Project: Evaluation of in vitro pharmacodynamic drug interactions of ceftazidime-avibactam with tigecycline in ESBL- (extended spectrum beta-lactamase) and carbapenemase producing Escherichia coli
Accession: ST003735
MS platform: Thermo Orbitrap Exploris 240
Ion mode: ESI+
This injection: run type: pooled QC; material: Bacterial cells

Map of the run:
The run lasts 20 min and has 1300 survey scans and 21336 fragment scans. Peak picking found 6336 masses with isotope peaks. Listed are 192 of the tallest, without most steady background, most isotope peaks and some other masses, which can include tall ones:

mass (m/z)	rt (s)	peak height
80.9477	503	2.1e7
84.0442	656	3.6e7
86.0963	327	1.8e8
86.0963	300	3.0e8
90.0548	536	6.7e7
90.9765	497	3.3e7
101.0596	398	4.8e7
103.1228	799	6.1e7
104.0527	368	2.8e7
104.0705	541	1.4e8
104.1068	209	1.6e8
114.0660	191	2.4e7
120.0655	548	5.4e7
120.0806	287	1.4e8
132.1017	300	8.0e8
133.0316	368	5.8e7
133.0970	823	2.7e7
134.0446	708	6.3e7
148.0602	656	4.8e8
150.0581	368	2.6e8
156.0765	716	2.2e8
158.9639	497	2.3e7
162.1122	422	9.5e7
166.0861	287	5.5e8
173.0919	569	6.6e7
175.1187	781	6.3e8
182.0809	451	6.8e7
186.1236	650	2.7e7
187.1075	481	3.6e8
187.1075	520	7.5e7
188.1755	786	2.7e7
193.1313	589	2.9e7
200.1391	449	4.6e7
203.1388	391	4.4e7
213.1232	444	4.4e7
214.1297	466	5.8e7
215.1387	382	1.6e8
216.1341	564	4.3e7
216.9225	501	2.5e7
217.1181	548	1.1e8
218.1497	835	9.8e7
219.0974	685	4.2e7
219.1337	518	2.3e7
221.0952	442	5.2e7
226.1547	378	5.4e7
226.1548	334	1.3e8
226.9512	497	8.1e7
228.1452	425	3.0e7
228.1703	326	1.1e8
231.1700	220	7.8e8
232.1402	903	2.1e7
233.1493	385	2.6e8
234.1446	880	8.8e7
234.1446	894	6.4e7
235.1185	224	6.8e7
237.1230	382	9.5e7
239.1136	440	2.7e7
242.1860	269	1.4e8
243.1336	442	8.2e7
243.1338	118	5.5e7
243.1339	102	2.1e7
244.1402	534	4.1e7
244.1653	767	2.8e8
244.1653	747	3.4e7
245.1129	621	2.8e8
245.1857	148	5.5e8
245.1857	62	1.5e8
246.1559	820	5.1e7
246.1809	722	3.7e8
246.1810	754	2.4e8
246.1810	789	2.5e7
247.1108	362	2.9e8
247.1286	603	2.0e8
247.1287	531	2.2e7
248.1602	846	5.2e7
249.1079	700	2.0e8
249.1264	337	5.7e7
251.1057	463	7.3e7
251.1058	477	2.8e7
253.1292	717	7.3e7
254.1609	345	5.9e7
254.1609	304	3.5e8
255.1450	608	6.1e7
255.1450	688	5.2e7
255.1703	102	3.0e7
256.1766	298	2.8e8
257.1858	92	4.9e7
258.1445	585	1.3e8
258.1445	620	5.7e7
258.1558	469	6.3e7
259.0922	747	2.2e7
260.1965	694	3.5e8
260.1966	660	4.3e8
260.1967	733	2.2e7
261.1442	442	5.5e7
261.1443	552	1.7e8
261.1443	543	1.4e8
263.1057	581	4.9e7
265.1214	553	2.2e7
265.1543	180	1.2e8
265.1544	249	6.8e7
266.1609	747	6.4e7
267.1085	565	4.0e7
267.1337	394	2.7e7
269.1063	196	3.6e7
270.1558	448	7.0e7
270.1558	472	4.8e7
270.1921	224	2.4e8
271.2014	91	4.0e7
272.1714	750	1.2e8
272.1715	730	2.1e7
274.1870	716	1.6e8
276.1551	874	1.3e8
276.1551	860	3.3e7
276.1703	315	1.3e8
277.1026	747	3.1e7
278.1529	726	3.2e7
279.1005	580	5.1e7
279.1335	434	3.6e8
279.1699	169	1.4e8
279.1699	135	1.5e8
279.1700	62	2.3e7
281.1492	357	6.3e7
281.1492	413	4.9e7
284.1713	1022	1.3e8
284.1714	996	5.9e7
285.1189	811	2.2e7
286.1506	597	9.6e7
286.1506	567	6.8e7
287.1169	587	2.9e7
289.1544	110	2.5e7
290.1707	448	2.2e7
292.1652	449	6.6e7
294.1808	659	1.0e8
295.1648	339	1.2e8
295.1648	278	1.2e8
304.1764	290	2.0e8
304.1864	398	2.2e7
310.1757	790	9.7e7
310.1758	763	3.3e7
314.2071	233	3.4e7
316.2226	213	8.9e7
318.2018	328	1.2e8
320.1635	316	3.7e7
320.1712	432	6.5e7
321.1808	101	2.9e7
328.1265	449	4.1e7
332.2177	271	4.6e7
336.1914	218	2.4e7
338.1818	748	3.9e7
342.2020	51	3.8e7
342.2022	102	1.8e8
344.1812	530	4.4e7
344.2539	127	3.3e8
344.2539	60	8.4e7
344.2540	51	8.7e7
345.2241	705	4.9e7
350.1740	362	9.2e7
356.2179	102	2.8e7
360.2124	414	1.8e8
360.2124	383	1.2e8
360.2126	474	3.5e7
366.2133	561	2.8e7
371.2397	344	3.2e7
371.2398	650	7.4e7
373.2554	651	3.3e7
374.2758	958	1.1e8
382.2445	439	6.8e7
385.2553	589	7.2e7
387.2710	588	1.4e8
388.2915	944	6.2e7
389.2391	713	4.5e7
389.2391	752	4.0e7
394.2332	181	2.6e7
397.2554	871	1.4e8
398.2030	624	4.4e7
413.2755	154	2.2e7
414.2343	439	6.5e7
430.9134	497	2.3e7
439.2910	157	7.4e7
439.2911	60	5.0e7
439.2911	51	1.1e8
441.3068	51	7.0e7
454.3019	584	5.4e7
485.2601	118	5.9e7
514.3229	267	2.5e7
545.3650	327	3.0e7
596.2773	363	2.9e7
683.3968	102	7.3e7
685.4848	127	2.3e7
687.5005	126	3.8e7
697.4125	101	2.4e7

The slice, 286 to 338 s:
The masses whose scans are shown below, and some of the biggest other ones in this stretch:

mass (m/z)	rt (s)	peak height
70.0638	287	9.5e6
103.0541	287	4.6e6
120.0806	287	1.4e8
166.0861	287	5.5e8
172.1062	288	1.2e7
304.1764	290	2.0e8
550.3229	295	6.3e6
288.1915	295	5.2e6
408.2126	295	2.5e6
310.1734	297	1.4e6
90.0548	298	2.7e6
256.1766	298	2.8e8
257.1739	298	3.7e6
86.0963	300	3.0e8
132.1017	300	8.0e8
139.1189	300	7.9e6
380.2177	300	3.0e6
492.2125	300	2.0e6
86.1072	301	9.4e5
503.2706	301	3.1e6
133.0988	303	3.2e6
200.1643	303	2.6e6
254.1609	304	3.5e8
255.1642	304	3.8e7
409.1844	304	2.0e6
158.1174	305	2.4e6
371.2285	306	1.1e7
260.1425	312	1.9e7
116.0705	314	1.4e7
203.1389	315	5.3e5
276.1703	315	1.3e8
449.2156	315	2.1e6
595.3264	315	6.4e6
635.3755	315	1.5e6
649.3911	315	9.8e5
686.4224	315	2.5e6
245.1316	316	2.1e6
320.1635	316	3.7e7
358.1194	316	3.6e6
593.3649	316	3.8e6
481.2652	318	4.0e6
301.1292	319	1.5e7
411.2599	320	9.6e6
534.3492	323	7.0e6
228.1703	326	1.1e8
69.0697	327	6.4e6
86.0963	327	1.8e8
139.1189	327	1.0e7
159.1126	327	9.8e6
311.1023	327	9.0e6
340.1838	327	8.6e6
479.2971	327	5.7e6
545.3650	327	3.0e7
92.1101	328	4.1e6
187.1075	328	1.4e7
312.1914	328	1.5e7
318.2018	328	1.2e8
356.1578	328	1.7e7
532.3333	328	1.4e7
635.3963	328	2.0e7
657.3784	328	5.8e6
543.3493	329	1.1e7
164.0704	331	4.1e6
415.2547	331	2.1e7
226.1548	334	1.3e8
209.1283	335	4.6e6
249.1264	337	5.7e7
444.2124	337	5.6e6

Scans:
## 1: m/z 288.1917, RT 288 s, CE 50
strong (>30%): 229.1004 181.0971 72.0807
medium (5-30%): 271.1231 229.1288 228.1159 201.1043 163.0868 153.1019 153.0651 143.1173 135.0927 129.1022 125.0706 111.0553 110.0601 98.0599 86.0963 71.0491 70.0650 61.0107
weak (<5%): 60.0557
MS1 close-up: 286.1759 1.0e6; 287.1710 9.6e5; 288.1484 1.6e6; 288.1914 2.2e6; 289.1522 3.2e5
Ion formula C13H26N3O4+; adduct and structure open. This scan alone may not settle the call.

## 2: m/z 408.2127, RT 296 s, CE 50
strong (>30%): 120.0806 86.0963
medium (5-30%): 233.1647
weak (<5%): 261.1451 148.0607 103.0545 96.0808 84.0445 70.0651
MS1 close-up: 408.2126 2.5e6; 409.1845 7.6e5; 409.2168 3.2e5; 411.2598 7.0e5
Likely formula C20H29N3O6 ([M+H]+, ion C20H30N3O6+). (p = 0.97). Class: Polypeptides.
Peak formulas, by exact mass:
  86.0963: C5H12N+
  120.0806: C8H10N+
  233.1647: C14H21N2O+ loss of C6H9NO5
Chance of each structure for C20H29N3O6 [M+H]+:
  0.28 Leu-Phe-Glu, CC(C)CC(N)C(=O)NC(Cc1ccccc1)C(=O)NC(CCC(=O)O)C(=O)O
  0.17 Ile-Phe-Glu, CCC(C)C(N)C(=O)NC(Cc1ccccc1)C(=O)NC(CCC(=O)O)C(=O)O
  0.55 not listed

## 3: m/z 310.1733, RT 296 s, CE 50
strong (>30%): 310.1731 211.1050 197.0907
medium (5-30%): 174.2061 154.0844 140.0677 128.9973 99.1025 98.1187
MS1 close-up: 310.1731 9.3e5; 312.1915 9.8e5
Likely formula C13H25N3O4 ([M+Na]+, ion C13H25N3NaO4+). This scan alone may not settle the call. (p = 0.92).
Peak formulas, by exact mass:
  140.0677: C5H11NNaO2+ loss of C8H14N2O2
  154.0844: C6H13NNaO2+ loss of C7H12N2O2
  211.1050: C8H16N2NaO3+ loss of C5H9NO
  310.1731: C13H25N3NaO4+ precursor

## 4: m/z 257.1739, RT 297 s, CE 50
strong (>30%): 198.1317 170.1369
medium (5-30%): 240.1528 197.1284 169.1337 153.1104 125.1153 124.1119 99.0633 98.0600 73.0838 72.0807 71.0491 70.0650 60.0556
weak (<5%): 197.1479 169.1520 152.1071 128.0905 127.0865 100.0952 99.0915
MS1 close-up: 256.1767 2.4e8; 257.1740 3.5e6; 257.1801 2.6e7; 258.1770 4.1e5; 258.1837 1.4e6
Low-mass fragments fit 124.1119 C8H14N+, 72.0807 C4H10N+, 71.0491 C4H7O+, 70.0650 C4H8N+. The spectrum may be mixed.

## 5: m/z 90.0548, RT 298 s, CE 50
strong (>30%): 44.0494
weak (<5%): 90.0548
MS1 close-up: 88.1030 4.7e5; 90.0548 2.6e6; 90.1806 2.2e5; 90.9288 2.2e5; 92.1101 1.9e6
Ion formula C3H8NO2+; adduct and structure open. This scan alone may not settle the call. (p = 0.98).
Peak formulas, by exact mass:
  44.0494: C2H6N+ loss of CH2O2
  90.0548: C3H8NO2+ precursor
Chance of each structure for C3H7NO2 [M+H]+:
  0.23 Alanine, CC(N)C(=O)O
  0.03 Sarcosine, CNCC(=O)O
  0.03 beta-Alanine, NCCC(=O)O
  0.71 not listed

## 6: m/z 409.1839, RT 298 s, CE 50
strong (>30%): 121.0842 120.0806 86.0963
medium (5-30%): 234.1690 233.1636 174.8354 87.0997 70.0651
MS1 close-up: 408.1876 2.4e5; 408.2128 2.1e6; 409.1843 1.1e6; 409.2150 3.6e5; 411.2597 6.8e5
Likely formula C17H30N4O5 ([M+K]+, ion C17H30KN4O5+). Another ion of the same compound would help confirm this. (p = 0.76).
Peak formulas, by exact mass:
  70.0651: C4H8N+
  86.0963: C5H12N+
  120.0806: C8H10N+
  233.1636: C14H21N2O+ loss of C3H9KN2O4
  234.1690: C11H24NO4+ loss of C6H6KN3O

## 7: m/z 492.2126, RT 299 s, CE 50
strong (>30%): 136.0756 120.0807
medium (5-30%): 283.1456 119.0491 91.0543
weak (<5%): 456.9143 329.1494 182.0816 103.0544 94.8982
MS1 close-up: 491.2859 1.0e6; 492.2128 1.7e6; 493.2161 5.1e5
Likely formula C27H29N3O6 ([M+H]+, ion C27H30N3O6+). (p = 1.00). Class: Polypeptides.
Peak formulas, by exact mass:
  91.0543: C7H7+
  119.0491: C8H7O+
  120.0807: C8H10N+
  136.0756: C8H10NO+
Chance of each structure for C27H29N3O6 [M+H]+:
  0.26 Tyr-Phe-Tyr, NC(Cc1ccc(O)cc1)C(=O)NC(Cc1ccccc1)C(=O)NC(Cc1ccc(O)cc1)C(=O)O
  0.19 Phe-Tyr-Tyr, NC(Cc1ccccc1)C(=O)NC(Cc1ccc(O)cc1)C(=O)NC(Cc1ccc(O)cc1)C(=O)O
  0.55 not listed

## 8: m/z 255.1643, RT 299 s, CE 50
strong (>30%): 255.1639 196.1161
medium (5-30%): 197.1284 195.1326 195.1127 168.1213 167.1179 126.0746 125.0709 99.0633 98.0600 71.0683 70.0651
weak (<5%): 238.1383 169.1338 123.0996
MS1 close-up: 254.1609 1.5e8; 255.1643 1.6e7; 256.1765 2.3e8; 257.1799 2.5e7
Ion formula C11H20N5O2+; adduct and structure open. The selected precursor is its M+1 isotope peak.

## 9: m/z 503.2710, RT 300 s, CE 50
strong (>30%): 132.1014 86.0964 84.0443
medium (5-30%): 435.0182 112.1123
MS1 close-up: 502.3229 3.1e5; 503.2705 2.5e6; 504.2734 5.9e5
Best ion formula, uncertain: C22H39N4O9+. (p = 0.74).
Peak formulas, by exact mass:
  84.0443: C4H6NO+
  86.0964: C5H12N+
  112.1123: C7H14N+
  132.1014: C6H14NO2+

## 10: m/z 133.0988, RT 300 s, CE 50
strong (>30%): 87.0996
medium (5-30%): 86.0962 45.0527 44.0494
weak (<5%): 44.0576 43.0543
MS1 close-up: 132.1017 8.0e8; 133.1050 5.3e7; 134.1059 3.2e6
Low-mass fragments fit 86.0962 C5H12N+, 44.0494 C2H6N+. Possible markers: 86.0962 (leucine or isoleucine immonium). The spectrum may be mixed.

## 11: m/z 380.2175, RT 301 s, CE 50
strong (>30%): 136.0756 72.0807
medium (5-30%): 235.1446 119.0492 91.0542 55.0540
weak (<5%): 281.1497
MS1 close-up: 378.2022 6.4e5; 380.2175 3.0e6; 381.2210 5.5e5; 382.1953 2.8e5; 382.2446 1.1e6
Likely formula C19H29N3O5 ([M+H]+, ion C19H30N3O5+). (p = 1.00).
Peak formulas, by exact mass:
  55.0540: C4H7+
  72.0807: C4H10N+
  91.0542: C7H7+
  119.0492: C8H7O+
  136.0756: C8H10NO+
  235.1446: C13H19N2O2+ loss of C6H11NO3
Chance of each structure for C19H29N3O5 [M+H]+:
  0.23 Val-tyr-val, CC(C)C(N)C(=O)NC(Cc1ccc(O)cc1)C(=O)NC(C(=O)O)C(C)C
  0.07 Tyr-Val-Val, CC(C)C(NC(=O)C(NC(=O)C(N)Cc1ccc(O)cc1)C(C)C)C(=O)O
  0.70 not listed

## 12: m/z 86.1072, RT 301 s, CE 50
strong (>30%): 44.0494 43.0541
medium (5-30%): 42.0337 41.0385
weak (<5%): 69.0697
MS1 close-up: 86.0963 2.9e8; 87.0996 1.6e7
Low-mass fragments fit 43.0541 C3H7+. The spectrum may be mixed.

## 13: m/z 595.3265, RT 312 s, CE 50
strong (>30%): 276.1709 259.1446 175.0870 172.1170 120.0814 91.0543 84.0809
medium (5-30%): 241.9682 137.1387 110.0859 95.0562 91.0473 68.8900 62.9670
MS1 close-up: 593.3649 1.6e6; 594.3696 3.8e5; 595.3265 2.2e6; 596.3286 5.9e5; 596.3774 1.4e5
Low-mass fragments fit 91.0543 C7H7+, 84.0809 C5H10N+. Possible markers: 91.0543 (benzyl or tropylium), 84.0809 (lysine or pipecolate immonium). Candidate ion formulas, none certain: C27H53N2O8P2+ 0.08.

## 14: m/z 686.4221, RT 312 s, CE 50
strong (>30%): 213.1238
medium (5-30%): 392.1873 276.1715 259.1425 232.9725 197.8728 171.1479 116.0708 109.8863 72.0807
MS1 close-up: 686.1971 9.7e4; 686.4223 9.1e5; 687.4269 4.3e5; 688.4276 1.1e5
Best ion formula, uncertain: C35H56N7O7+. (p = 0.67).
Peak formulas, by exact mass:
  72.0807: C4H10N+
  116.0708: C5H10NO2+
  213.1238: C10H17N2O3+
  259.1425: C13H17N5O+•
  276.1715: C17H24O3+•

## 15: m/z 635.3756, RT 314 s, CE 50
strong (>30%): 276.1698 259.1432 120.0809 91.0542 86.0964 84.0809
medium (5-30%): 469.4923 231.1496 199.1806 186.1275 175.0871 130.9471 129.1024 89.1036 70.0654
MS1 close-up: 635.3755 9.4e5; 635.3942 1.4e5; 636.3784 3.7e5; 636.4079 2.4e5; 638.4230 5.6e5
Best ion formula, uncertain: C31H51N6O8+. (p = 0.69).
Peak formulas, by exact mass:
  70.0654: C4H8N+
  84.0809: C5H10N+
  86.0964: C5H12N+
  91.0542: C7H7+
  120.0809: C8H10N+
  129.1024: C6H13N2O+
  175.0871: C10H11N2O+
  186.1275: C13H16N+
  199.1806: C11H23N2O+
  231.1496: C14H19N2O+
  259.1432: C15H19N2O2+
  276.1698: C15H22N3O2+

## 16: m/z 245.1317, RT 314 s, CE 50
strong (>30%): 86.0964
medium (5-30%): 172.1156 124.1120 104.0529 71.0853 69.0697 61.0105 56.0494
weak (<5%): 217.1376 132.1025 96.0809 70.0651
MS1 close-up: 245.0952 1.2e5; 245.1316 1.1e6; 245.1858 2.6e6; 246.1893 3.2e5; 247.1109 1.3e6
Likely formula C11H20N2O2S ([M+H]+, ion C11H21N2O2S+). (p = 0.85) The spectrum may be mixed.
Peak formulas, by exact mass:
  56.0494: C3H6N+ loss of C8H15NO2S
  61.0105: C2H5S+ loss of C9H16N2O2
  69.0697: C5H9+ loss of C6H12N2O2S
  71.0853: C5H11+ loss of C6H10N2O2S
  86.0964: C5H12N+ loss of C6H9NO2S
  104.0529: C4H10NS+ loss of C7H11NO2
  124.1120: C8H14N+ loss of C3H7NO2S
  172.1156: C9H18NS+ loss of C2H3NO2
Chance of each structure for C11H20N2O2S [M+H]+:
  0.08 3-butan-2-yl-6-(2-methylsulfanylethyl)piperazine-2,5-dione, CCC(C)C1NC(=O)C(CCSC)NC1=O (in silico)
  0.05 cyclo(L-leucyl-methionyl), CSCCC1NC(=O)C(CC(C)C)NC1=O
  0.87 not listed

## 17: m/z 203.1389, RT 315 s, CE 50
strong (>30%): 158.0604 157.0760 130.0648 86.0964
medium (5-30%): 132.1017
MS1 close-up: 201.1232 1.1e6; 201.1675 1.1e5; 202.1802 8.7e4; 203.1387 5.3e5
Ion formula C9H19N2O3+; adduct and structure open. This scan alone may not settle the call. Some main peaks are unassigned, so the spectrum may be mixed.

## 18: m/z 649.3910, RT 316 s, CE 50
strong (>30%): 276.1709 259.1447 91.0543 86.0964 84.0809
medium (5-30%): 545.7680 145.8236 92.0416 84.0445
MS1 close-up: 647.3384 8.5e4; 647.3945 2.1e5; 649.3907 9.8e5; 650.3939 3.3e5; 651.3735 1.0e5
Best ion formula, uncertain: C32H53N6O8+. (p = 0.54).
Peak formulas, by exact mass:
  84.0445: C4H6NO+
  84.0809: C5H10N+
  86.0964: C5H12N+
  91.0543: C7H7+
  259.1447: C15H19N2O2+
  276.1709: C15H22N3O2+

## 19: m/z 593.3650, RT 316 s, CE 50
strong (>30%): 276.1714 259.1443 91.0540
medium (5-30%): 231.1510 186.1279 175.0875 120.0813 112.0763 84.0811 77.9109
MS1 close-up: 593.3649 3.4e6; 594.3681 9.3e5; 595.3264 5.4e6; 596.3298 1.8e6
Low-mass fragments fit 91.0540 C7H7+, 84.0811 C5H10N+. Possible markers: 91.0540 (benzyl or tropylium), 84.0811 (lysine or pipecolate immonium).

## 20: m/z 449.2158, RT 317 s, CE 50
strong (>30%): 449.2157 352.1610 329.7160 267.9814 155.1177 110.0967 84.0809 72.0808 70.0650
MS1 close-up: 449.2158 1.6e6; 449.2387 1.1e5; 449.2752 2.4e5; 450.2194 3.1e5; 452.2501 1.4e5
Ion formula C20H34KN4O5+; adduct and structure open. (p = 0.96). Class: Polypeptides. Another ion of the same compound would help confirm this.
Peak formulas, by exact mass:
  70.0650: C4H8N+
  72.0808: C4H10N+
  84.0809: C5H10N+
  110.0967: C7H12N+
  155.1177: C8H15N2O+
  449.2157: C20H34KN4O5+ precursor

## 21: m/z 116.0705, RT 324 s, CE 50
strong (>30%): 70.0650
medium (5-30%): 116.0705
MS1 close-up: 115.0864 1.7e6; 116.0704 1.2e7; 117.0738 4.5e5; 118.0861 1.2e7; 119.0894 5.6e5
Likely Proline, O=C(O)C1CCCN1 (C5H9NO2, [M+H]+). (p = 0.86). Class: Carboxylic acids and derivatives. This scan alone may not settle the call.
Peak formulas, by exact mass:
  70.0650: C4H8N+ pyrrolinium (proline/pyrrolidine immonium)
  116.0705: C5H10NO2+ precursor
Chance of each structure for C5H9NO2 [M+H]+:
  0.86 Proline, O=C(O)C1CCCN1
  0.14 not listed

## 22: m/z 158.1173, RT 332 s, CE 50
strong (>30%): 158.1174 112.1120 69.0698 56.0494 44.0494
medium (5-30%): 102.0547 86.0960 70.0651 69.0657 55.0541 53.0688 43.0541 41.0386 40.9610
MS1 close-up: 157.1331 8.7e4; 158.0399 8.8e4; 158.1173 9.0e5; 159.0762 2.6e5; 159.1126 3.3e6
Likely formula C8H15NO2 ([M+H]+, ion C8H16NO2+). (p = 0.83). Class: Carboxylic acids and derivatives.
Peak formulas, by exact mass:
  41.0386: C3H5+ loss of C5H11NO2
  43.0541: C3H7+ loss of C5H9NO2
  44.0494: C2H6N+ loss of C6H10O2
  55.0541: C4H7+ loss of C4H9NO2
  56.0494: C3H6N+ loss of C5H10O2
  69.0698: C5H9+ loss of C3H7NO2
  70.0651: C4H8N+ loss of C4H8O2
  86.0960: C5H12N+ loss of C3H4O2
  102.0547: C4H8NO2+ loss of C4H8
  112.1120: C7H14N+ loss of CH2O2
  158.1174: C8H16NO2+ precursor
Chance of each structure for C8H15NO2 [M+H]+:
  0.15 2-(ethenylamino)-4-methylpentanoic acid, C=CNC(CC(C)C)C(=O)O
  0.09 2-methyl-4-(2-methylpropyl)-1,3-oxazolidin-5-one, CC(C)CC1NC(C)OC1=O
  0.06 2-(pentylideneamino)propanoic acid, CCCCC=NC(C)C(=O)O
  0.05 C=CNC(C(=O)O)C(C)CC (in silico)
  0.65 not listed

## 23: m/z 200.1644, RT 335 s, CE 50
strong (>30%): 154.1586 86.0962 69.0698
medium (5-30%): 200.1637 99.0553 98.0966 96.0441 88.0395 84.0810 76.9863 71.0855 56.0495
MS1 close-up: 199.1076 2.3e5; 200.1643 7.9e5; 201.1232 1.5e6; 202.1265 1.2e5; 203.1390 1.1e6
Likely formula C11H21NO2 ([M+H]+, ion C11H22NO2+). (p = 0.73).
Peak formulas, by exact mass:
  56.0495: C3H6N+ loss of C8H16O2
  69.0698: C5H9+ loss of C6H13NO2
  71.0855: C5H11+ loss of C6H11NO2
  84.0810: C5H10N+ loss of C6H12O2
  86.0962: C5H12N+ loss of C6H10O2
  88.0395: C3H6NO2+ loss of C8H16
  96.0441: C5H6NO+
  98.0966: C6H12N+ loss of C5H10O2
  154.1586: C10H20N+ loss of CH2O2
  200.1637: C11H22NO2+ precursor

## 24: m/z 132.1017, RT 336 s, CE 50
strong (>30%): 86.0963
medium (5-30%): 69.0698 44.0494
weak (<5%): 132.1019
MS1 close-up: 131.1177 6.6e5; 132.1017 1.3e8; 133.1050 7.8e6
Ion formula C6H14NO2+; adduct and structure open. (p = 1.00). Class: Carboxylic acids and derivatives. May be an in-source fragment.
Peak formulas, by exact mass:
  44.0494: C2H6N+ loss of C4H8O2
  69.0698: C5H9+ loss of CH5NO2
  86.0963: C5H12N+ loss of CH2O2
  132.1019: C6H14NO2+ precursor

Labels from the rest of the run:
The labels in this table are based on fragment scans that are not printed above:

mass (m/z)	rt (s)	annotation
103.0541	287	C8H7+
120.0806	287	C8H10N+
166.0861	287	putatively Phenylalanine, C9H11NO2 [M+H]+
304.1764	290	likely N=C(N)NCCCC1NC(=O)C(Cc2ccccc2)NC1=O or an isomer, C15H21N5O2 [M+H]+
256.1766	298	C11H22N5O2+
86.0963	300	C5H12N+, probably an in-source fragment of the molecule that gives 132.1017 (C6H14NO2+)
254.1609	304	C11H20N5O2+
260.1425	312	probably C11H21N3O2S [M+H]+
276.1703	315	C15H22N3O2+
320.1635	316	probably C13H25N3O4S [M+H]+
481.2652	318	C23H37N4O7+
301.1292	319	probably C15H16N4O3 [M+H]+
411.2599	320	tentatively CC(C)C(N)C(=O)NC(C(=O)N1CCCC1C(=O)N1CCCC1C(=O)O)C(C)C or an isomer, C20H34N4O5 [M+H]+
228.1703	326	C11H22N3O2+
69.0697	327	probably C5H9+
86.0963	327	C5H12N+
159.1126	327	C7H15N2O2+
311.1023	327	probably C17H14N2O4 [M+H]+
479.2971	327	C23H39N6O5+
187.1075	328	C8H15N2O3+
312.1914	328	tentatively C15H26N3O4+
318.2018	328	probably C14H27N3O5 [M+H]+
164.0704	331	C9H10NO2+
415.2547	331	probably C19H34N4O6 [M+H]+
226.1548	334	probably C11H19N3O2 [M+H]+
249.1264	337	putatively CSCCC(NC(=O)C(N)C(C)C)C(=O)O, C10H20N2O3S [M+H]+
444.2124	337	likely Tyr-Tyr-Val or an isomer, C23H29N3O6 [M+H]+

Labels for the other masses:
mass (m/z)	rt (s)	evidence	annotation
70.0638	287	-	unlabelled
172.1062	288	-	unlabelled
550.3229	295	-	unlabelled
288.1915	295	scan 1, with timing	probably [M+H]+ of the molecule that gives 310.1734 (C13H25N3O4)
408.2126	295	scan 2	probably C20H29N3O6 [M+H]+
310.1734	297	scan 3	probably C13H25N3O4 [M+Na]+
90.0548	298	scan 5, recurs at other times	probably C3H8NO2+ (perhaps background, or a peak's tail)
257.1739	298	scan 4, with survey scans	probably an isotope peak of 256.1766
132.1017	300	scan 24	C6H14NO2+
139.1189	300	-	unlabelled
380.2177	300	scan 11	probably C19H29N3O5 [M+H]+
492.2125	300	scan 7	probably C27H29N3O6 [M+H]+
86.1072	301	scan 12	unlabelled
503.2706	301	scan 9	tentatively C22H39N4O9+
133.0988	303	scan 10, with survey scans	probably an isotope peak of 132.1017
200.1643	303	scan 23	probably C11H21NO2 [M+H]+
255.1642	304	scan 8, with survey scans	probably an isotope peak of 254.1609
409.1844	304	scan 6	probably C17H30N4O5 [M+K]+
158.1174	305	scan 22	probably C8H15NO2 [M+H]+
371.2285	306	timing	probably [M+H]+ of the molecule that gives 409.1844 (C17H30N4O5)
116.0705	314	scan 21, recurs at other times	likely Proline, C5H9NO2 [M+H]+ (perhaps background, or a peak's tail)
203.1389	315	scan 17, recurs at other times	probably C9H19N2O3+ (the spectrum may be mixed) (perhaps background, or a peak's tail)
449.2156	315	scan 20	probably C20H34KN4O5+
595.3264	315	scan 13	unlabelled
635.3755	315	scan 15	tentatively C31H51N6O8+
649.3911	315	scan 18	tentatively C32H53N6O8+
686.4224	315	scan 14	tentatively C35H56N7O7+
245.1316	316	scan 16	probably C11H20N2O2S [M+H]+ (the spectrum may be mixed)
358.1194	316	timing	probably [M+K]+ of the molecule that gives 320.1635 (C13H25N3O4S)
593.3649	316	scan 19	unlabelled
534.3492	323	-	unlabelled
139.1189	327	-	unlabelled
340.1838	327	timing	probably [M+Na]+ of the molecule that gives 318.2018 (C14H27N3O5)
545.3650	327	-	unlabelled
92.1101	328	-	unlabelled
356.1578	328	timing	probably [M+K]+ of the molecule that gives 318.2018 (C14H27N3O5)
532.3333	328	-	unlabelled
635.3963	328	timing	probably [2M+H]+ of the molecule that gives 318.2018 (C14H27N3O5)
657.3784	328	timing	probably [2M+Na]+ of the molecule that gives 318.2018 (C14H27N3O5)
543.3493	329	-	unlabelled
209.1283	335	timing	probably [M+H-NH3]+ of the molecule that gives 226.1548 (C11H19N3O2)

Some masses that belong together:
- At 297 s, 2 masses probably come from one molecule, C13H25N3O4: 310.1734 [M+Na]+ and 288.1915 [M+H]+.
- At 304 s, 2 masses probably come from one molecule, C17H30N4O5: 409.1844 [M+K]+ and 371.2285 [M+H]+.
- At 316 s, 2 masses probably come from one molecule, C13H25N3O4S: 320.1635 [M+H]+ and 358.1194 [M+K]+.
- At 328 s, 5 masses probably come from one molecule, C14H27N3O5: 318.2018 [M+H]+, 340.1838 [M+Na]+, 356.1578 [M+K]+, 635.3963 [2M+H]+ and 657.3784 [2M+Na]+.
- At 334 s, 2 masses probably come from one molecule, C11H19N3O2: 226.1548 [M+H]+ and 209.1283 [M+H-NH3]+.